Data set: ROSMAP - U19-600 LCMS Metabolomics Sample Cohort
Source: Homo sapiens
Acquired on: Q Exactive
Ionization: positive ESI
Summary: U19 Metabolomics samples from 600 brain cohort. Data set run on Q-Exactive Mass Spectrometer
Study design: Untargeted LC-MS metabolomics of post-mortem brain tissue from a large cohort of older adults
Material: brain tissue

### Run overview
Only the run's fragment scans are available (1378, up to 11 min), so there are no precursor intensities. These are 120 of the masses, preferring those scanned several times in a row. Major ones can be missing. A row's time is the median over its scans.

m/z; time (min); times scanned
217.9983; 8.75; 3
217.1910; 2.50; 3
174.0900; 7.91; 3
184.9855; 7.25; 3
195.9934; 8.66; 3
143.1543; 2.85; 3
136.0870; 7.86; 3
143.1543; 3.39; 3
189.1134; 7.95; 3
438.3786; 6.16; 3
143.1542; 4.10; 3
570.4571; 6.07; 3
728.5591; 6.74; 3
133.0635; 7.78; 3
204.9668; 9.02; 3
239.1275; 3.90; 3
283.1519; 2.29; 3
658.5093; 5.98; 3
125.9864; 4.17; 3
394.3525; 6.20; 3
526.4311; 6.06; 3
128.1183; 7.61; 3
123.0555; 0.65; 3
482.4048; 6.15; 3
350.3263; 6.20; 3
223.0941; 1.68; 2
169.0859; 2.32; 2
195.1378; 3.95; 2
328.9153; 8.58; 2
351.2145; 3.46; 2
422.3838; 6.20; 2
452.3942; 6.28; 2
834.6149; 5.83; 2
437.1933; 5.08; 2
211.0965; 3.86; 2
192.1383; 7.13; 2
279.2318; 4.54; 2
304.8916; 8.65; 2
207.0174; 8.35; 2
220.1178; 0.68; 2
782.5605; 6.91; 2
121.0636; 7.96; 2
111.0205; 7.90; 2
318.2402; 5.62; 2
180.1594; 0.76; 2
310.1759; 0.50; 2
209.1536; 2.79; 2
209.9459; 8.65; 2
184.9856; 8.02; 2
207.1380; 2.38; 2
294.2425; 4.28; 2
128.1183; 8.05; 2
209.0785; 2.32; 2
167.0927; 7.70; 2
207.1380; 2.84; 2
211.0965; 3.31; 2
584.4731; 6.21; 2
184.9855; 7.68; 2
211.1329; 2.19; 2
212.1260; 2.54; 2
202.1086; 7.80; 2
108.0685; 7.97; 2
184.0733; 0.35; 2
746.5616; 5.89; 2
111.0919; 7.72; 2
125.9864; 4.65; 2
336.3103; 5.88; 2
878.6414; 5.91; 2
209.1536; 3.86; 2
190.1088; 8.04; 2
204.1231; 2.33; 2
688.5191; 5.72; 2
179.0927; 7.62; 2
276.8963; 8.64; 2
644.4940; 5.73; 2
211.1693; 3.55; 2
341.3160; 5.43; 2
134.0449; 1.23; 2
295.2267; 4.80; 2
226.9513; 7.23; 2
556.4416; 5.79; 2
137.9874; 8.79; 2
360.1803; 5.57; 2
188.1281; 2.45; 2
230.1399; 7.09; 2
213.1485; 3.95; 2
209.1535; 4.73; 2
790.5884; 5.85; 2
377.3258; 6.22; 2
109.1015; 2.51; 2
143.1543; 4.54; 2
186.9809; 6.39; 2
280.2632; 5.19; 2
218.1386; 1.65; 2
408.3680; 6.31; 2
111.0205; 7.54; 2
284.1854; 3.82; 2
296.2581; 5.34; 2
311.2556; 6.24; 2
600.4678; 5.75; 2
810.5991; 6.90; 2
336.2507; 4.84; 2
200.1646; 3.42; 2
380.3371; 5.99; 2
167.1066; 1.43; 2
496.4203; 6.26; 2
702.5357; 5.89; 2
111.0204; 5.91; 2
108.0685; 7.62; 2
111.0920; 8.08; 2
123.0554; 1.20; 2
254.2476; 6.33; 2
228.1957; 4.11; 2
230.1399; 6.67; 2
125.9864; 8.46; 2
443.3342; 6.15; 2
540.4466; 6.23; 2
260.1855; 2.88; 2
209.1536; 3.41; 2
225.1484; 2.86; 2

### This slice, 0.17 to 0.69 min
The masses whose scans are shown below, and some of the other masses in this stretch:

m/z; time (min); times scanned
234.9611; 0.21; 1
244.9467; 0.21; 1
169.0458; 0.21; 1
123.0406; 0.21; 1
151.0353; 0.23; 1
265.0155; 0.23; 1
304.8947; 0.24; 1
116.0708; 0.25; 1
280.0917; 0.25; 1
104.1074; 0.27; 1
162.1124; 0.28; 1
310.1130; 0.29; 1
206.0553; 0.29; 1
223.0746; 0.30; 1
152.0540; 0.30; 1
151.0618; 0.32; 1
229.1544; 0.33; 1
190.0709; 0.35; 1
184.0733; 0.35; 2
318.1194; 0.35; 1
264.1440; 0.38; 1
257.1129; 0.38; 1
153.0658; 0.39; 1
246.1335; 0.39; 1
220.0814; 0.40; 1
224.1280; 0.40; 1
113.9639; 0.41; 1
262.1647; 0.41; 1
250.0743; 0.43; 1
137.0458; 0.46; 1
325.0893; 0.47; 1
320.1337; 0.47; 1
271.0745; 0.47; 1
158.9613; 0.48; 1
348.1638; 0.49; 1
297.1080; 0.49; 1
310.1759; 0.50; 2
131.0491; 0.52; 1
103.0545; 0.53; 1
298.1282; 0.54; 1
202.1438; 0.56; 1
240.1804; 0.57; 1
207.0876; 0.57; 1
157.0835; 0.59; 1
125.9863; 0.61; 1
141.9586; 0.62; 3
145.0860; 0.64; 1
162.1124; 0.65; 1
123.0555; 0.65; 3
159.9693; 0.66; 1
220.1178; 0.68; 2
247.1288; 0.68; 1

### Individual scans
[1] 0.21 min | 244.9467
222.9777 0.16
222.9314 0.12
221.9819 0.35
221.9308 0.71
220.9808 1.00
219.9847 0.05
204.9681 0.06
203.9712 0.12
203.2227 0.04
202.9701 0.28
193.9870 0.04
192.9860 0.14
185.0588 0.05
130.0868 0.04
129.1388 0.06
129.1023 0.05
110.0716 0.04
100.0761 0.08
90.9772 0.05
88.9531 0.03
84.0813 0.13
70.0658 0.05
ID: Likely inorganic or metal-containing ion. Confidence 0.80.

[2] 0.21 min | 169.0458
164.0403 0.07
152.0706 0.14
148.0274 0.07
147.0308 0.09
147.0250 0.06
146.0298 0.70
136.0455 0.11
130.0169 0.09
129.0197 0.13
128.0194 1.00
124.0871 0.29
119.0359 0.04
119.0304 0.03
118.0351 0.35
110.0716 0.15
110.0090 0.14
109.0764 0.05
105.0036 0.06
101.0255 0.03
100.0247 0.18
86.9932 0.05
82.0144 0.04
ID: Likely magnesium adduct ion: MgC5H9N2O3+. This scan alone may not settle the call. Confidence 0.91.

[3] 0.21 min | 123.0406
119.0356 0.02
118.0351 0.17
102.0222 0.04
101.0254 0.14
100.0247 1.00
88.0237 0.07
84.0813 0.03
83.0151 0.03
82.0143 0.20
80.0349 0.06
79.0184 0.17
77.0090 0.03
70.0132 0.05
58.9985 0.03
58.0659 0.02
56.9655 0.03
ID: Likely magnesium adduct ion: MgC4H7N2O+. Confidence 0.87.

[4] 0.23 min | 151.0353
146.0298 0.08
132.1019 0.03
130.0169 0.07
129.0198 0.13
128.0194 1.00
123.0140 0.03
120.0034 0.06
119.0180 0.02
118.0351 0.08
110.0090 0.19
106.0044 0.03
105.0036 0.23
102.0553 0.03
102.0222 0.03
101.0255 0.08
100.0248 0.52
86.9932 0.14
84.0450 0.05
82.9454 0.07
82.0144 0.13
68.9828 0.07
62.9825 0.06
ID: Likely magnesium adduct ion: MgC5H7N2O2+. Confidence 0.79.

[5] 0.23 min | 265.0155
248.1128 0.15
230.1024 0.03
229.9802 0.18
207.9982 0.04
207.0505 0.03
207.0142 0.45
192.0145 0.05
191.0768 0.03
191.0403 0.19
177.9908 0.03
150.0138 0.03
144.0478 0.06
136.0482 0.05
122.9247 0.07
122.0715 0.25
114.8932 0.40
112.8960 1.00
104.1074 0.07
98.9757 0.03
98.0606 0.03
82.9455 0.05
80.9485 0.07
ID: No confident match or formula.

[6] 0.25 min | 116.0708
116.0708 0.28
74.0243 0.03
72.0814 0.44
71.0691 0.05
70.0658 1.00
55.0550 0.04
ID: [M+H]+ of C5H9NO2; best candidate, uncertain: Proline, O=C(O)C1CCCN1. Confidence 0.66. Likely class: Carboxylic acids and derivatives.
Assigned peaks: 70.0658 C4H8N+; 72.0814 C4H10N+; 116.0708 precursor
Possible structures for C5H9NO2 [M+H]+ (probability): Proline, O=C(O)C1CCCN1: 0.66; 2-imino-3-methylbutanoic acid, CC(C)C(=N)C(=O)O: 0.04; 2-(prop-1-enylamino)acetic acid, CC=CNCC(=O)O: 0.03; something else: 0.27

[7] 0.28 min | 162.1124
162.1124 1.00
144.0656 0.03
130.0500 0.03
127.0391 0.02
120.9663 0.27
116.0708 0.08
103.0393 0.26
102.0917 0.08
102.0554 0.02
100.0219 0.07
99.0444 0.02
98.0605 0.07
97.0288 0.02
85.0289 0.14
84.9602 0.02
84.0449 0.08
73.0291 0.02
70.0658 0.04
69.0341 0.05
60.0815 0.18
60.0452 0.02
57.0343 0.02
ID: Ion formula C7H16NO3+; adduct and structure open. Confidence 1.00.
Assigned peaks: 57.0343 C3H5O+; 60.0452 C2H6NO+; 60.0815 C3H10N+; 69.0341 C4H5O+; 70.0658 C4H8N+; 73.0291 C3H5O2+; 84.0449 C4H6NO+; 85.0289 C4H5O2+; 98.0605 C5H8NO+; 99.0444 C5H7O2+; 102.0554 C4H8NO2+; 102.0917 C5H12NO+; 103.0393 C4H7O3+; 116.0708 C5H10NO2+; 162.1124 precursor

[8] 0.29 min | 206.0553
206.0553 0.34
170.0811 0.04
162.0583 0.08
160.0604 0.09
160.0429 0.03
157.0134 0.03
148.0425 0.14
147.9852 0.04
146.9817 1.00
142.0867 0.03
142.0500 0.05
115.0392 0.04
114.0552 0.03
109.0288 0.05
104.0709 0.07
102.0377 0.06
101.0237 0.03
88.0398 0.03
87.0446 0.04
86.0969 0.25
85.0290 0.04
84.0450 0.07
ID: Likely formula C5H14NO4P ([M+Na]+, ion C5H14NNaO4P+). This scan alone may not settle the call. Confidence 0.71.
Assigned peaks: 84.0450 C4H6NO+; 86.0969 C5H12N+; 146.9817 C2H5NaO4P+; 206.0553 precursor
Possible structures for C5H14NO4P [M+Na]+ (probability): Phosphocholine, C[N+](C)(C)CCOP(=O)([O-])O: 0.20; something else: 0.80

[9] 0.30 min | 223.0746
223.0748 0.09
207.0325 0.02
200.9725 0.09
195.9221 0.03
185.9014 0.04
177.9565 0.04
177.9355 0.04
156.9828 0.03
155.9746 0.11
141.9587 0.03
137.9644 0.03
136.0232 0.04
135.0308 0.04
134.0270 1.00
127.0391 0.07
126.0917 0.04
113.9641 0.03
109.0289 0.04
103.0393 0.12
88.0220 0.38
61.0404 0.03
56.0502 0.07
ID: [M+H]+ of C7H14N2O4S, probably Cystathionine, NC(CCSCC(N)C(=O)O)C(=O)O. Confidence 0.82. Likely class: Carboxylic acids and derivatives.
Assigned peaks: 56.0502 C3H6N+; 88.0220 C3H6NS+; 103.0393 C4H7O3+; 109.0289 C6H5O2+; 126.0917 C7H12NO+; 127.0391 C6H7O3+; 134.0270 C4H8NO2S+; 223.0748 precursor
Possible structures for C7H14N2O4S [M+H]+ (probability): Cystathionine, NC(CCSCC(N)C(=O)O)C(=O)O: 0.82; something else: 0.18

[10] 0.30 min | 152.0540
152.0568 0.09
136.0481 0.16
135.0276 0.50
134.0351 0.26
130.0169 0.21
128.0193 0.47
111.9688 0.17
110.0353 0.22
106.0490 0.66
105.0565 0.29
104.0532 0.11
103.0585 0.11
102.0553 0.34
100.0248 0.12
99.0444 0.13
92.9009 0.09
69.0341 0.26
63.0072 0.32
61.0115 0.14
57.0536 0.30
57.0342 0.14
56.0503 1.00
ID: Precursor loses NH3 to 135.0276, CH2O2 to 106.0490. By mass alone: 102.0553 C4H8NO2+.

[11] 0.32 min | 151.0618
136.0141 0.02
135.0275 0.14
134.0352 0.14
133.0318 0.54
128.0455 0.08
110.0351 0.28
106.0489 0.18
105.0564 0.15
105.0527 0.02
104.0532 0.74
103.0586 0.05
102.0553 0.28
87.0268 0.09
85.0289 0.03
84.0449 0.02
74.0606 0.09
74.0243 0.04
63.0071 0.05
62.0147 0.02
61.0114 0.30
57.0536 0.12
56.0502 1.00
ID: Tentative composition C6H7N4O+. Some main peaks are unassigned, so the spectrum may be mixed.

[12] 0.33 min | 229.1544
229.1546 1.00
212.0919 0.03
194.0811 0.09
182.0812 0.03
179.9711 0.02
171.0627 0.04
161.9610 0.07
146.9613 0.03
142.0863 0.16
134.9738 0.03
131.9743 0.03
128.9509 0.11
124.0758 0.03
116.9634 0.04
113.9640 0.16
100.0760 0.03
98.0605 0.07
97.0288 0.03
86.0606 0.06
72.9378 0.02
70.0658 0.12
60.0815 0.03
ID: Ion formula C11H21N2O3+; adduct and structure open.

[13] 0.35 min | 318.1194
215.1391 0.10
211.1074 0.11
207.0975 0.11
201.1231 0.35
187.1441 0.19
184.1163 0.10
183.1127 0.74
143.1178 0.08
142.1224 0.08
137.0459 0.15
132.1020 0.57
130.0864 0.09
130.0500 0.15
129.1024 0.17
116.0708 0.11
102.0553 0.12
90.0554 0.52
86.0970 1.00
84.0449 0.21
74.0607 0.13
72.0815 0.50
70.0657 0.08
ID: Ranked ion formulas (unconfirmed): C14H16N5O4+, score 0.68. Top candidate: [M+H]+ of C14H15N5O4. Assuming C14H16N5O4+: assigned product ions: 137.0459 C5H5N4O+, 130.0864 C6H12NO2+, 130.0500 C5H8NO3+, 116.0708 C5H10NO2+, 102.0553 C4H8NO2+, 90.0554 C3H8NO2+, 84.0449 C4H6NO+, 74.0607 C3H8NO+, 72.0815 C4H10N+, 70.0657 C4H8N+.

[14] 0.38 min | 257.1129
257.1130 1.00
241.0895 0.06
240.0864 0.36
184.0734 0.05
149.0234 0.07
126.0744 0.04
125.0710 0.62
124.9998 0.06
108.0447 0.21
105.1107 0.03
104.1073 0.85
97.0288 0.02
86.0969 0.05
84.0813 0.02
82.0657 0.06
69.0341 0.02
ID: [M+H]+ of C11H16N2O5; best candidate, uncertain: 1-(beta-Ribofuranosyl)-1,4-dihydronicotinamide, NC(=O)C1=CN(C2OC(CO)C(O)C2O)C=CC1. Confidence 0.53.
Assigned peaks: 82.0657 C5H8N+; 86.0969 C5H12N+; 104.1073 C5H14NO+; 108.0447 C6H6NO+; 125.0710 C6H9N2O+; 149.0234 C8H5O3+; 240.0864 C11H14NO5+; 257.1130 precursor
Possible structures for C11H16N2O5 [M+H]+ (probability): 1-(beta-Ribofuranosyl)-1,4-dihydronicotinamide, NC(=O)C1=CN(C2OC(CO)C(O)C2O)C=CC1: 0.53; O=C(NC1OC(CO)C(O)C1O)C1=CN=CCC1: 0.04; something else: 0.43

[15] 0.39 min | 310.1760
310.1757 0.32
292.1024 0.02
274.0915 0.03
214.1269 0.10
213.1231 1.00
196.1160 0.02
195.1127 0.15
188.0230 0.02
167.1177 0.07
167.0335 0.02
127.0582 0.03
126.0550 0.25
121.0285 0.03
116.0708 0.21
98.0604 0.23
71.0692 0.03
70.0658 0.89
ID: Likely Pro-Pro-Pro, O=C(O)C1CCCN1C(=O)C1CCCN1C(=O)C1CCCN1 or a close isomer (C15H23N3O4, [M+H]+). Confidence 0.78.
Assigned peaks: 70.0658 C4H8N+; 98.0604 C5H8NO+; 116.0708 C5H10NO2+; 126.0550 C6H8NO2+; 167.1177 C9H15N2O+; 195.1127 C10H15N2O2+; 213.1231 C10H17N2O3+; 310.1757 precursor

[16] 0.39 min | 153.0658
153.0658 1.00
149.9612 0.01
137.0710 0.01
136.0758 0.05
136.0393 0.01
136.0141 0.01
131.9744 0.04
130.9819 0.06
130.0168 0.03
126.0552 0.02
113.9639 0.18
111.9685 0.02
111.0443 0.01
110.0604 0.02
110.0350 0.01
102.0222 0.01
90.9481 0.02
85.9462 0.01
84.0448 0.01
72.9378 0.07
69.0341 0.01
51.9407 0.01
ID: Likely formula C7H8N2O2 ([M+H]+, ion C7H9N2O2+).

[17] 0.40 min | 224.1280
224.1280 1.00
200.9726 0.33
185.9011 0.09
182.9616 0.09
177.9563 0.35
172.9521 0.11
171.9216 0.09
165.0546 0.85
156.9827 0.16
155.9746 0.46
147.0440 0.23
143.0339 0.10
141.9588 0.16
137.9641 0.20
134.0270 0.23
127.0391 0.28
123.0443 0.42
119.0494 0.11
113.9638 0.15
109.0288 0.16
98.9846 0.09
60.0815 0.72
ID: Tentative composition C12H18NO3+. Confidence 0.86.
Assigned peaks: 60.0815 C3H10N+; 109.0288 C6H5O2+; 119.0494 C8H7O+; 123.0443 C7H7O2+; 127.0391 C6H7O3+; 147.0440 C9H7O2+; 165.0546 C9H9O3+; 224.1280 precursor

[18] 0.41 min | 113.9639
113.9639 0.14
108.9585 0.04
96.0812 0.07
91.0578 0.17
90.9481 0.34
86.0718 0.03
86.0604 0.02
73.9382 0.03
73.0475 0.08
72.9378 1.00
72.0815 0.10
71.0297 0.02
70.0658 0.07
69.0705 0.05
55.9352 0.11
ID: Likely iron adduct ion: FeC2H4NO+. Confidence 0.97.

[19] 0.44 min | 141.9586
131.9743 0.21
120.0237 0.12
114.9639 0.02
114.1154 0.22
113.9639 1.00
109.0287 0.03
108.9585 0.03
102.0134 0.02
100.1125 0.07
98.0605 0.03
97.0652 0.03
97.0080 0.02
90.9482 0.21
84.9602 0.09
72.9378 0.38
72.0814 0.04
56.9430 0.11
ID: Likely inorganic or metal-containing ion. Confidence 0.80.

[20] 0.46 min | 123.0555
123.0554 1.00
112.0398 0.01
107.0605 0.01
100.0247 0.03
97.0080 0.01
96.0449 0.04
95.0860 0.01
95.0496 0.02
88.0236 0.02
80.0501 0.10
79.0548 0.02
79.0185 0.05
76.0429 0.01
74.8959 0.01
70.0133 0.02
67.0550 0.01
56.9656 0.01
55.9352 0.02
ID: [M+H]+ of C6H6N2O, probably Nicotinamide, NC(=O)c1cccnc1. Confidence 0.86. Likely class: Pyridines and derivatives.
Assigned peaks: 67.0550 C5H7+; 79.0185 C5H3O+; 80.0501 C5H6N+; 96.0449 C5H6NO+; 123.0554 precursor
Possible structures for C6H6N2O [M+H]+ (probability): Nicotinamide, NC(=O)c1cccnc1: 0.86; something else: 0.14

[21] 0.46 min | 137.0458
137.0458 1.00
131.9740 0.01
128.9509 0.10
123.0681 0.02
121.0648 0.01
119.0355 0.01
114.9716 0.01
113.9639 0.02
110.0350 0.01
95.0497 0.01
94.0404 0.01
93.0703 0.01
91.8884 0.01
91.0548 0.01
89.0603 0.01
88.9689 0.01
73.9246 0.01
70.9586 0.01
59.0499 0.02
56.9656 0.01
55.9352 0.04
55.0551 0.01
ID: Likely formula C5H4N4O ([M+H]+, ion C5H5N4O+).

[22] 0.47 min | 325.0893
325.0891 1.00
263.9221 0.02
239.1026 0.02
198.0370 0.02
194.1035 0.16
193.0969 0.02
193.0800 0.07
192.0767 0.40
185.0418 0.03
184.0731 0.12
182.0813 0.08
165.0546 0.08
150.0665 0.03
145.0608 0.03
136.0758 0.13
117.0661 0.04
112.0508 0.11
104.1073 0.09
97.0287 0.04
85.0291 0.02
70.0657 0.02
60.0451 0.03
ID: By mass alone: 145.0608 C5H9N2O3+, 136.0758 C8H10NO+, 117.0661 C4H9N2O2+, 112.0508 C4H6N3O+, 104.1073 C5H14NO+, 97.0287 C5H5O2+, 70.0657 C4H8N+. Commonly read as 136.0758 (tyrosine immonium), 104.1073 (choline), though other structures fit.

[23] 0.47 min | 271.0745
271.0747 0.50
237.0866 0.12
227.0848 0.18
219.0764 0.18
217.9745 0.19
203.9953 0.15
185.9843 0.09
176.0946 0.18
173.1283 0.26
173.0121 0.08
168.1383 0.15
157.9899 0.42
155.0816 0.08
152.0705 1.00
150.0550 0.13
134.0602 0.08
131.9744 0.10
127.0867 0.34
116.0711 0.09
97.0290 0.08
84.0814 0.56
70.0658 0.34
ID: Likely formula C11H14N2O4S ([M+H]+, ion C11H15N2O4S+). Confidence 0.75.
Assigned peaks: 70.0658 C4H8N+; 84.0814 C5H10N+; 97.0290 C5H5O2+; 116.0711 C5H10NO2+; 127.0867 C6H11N2O+; 131.9744 C3H2NO3S+; 134.0602 C8H8NO+; 150.0550 C8H8NO2+; 152.0705 C8H10NO2+; 155.0816 C7H11N2O2+; 176.0946 C10H12N2O+•; 219.0764 C11H11N2O3+; 227.0848 C10H15N2O2S+; 237.0866 C11H13N2O4+; 271.0747 precursor
Possible structures for C11H14N2O4S [M+H]+ (probability): Cc1ncc(CO)c(C2NC(C(=O)O)CS2)c1O: 0.23; Cc1ncc(CO)c(C=NC(CS)C(=O)O)c1O (in silico): 0.04; something else: 0.73

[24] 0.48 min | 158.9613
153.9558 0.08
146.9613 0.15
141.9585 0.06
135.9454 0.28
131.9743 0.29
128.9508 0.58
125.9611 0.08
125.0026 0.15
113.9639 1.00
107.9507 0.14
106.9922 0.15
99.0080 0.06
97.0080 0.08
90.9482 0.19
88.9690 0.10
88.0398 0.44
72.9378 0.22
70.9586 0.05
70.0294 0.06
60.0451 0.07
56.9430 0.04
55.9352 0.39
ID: Likely salt cluster ion. Confidence 0.80.

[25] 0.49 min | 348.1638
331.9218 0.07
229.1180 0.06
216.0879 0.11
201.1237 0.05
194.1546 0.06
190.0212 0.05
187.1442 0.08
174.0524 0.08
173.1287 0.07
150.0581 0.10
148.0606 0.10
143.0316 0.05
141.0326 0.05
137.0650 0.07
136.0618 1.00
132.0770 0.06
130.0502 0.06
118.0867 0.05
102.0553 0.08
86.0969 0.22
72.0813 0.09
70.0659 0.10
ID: By mass alone: 173.1287 C8H17N2O2+, 148.0606 C5H10NO4+, 136.0618 C5H6N5+, 130.0502 C5H8NO3+, 118.0867 C5H12NO2+, 102.0553 C4H8NO2+, 86.0969 C5H12N+, 72.0813 C4H10N+. Commonly read as 136.0618 (protonated adenine), 86.0969 (leucine or isoleucine immonium), though other structures fit.

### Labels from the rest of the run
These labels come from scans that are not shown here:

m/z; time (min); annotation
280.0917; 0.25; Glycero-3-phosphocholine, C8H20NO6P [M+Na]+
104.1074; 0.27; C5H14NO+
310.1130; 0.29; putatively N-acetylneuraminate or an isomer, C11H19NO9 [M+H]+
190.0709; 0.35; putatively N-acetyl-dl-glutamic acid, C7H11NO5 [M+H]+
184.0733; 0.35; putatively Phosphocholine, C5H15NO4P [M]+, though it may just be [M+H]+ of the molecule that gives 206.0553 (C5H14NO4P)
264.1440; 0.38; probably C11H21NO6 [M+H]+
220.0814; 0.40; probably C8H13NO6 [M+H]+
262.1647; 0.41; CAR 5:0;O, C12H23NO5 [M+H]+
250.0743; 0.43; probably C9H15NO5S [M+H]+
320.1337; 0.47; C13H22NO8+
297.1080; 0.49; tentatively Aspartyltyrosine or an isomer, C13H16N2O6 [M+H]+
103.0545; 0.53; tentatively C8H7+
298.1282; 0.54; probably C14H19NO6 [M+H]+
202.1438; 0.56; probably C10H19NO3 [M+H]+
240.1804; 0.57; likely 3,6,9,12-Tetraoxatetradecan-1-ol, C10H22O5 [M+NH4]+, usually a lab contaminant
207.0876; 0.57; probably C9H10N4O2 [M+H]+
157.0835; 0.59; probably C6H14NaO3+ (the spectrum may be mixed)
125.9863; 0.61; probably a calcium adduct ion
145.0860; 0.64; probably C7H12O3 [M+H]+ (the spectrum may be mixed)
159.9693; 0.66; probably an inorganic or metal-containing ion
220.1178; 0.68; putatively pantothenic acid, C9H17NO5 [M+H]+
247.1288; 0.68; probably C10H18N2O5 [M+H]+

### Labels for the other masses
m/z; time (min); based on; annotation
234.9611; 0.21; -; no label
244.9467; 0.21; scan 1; probably an inorganic or metal-containing ion
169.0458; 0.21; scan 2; probably a magnesium adduct ion
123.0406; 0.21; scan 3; probably a magnesium adduct ion
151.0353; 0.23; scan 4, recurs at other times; probably a magnesium adduct ion (perhaps background, or a peak's tail)
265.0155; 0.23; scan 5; no label
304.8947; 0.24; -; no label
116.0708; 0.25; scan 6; tentatively Proline, C5H9NO2 [M+H]+
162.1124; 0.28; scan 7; C7H16NO3+
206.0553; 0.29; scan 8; probably C5H14NO4P [M+Na]+
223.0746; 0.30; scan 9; likely Cystathionine, C7H14N2O4S [M+H]+
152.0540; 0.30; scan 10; no label
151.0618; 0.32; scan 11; tentatively C6H7N4O+ (the spectrum may be mixed)
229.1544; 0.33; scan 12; probably C11H21N2O3+
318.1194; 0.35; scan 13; no label
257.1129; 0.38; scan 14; tentatively 1-(beta-Ribofuranosyl)-1,4-dihydronicotinamide, C11H16N2O5 [M+H]+
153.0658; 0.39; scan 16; probably C7H8N2O2 [M+H]+
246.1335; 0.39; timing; probably [M+H-H2O]+ of the molecule that gives 264.1440 (C11H21NO6)
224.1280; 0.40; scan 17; tentatively C12H18NO3+
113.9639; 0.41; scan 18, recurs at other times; probably an iron adduct ion (perhaps background, or a peak's tail)
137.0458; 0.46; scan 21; probably C5H4N4O [M+H]+
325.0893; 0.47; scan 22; no label
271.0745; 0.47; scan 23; probably C11H14N2O4S [M+H]+
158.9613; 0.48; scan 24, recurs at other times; probably a salt cluster ion (perhaps background, or a peak's tail)
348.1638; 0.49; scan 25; no label
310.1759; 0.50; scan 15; likely Pro-Pro-Pro or an isomer, C15H23N3O4 [M+H]+
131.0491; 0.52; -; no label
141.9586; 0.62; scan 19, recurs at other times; probably an inorganic or metal-containing ion (perhaps background, or a peak's tail)
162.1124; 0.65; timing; probably [M+NH4]+ of the molecule that gives 145.0860 (C7H12O3)
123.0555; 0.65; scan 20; likely Nicotinamide, C6H6N2O [M+H]+

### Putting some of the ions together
- At 0.38 min, 2 masses probably come from one molecule, C11H21NO6: 264.1440 [M+H]+ and 246.1335 [M+H-H2O]+.
- At 0.64 min, 2 masses probably come from one molecule, C7H12O3: 145.0860 [M+H]+ and 162.1124 [M+NH4]+.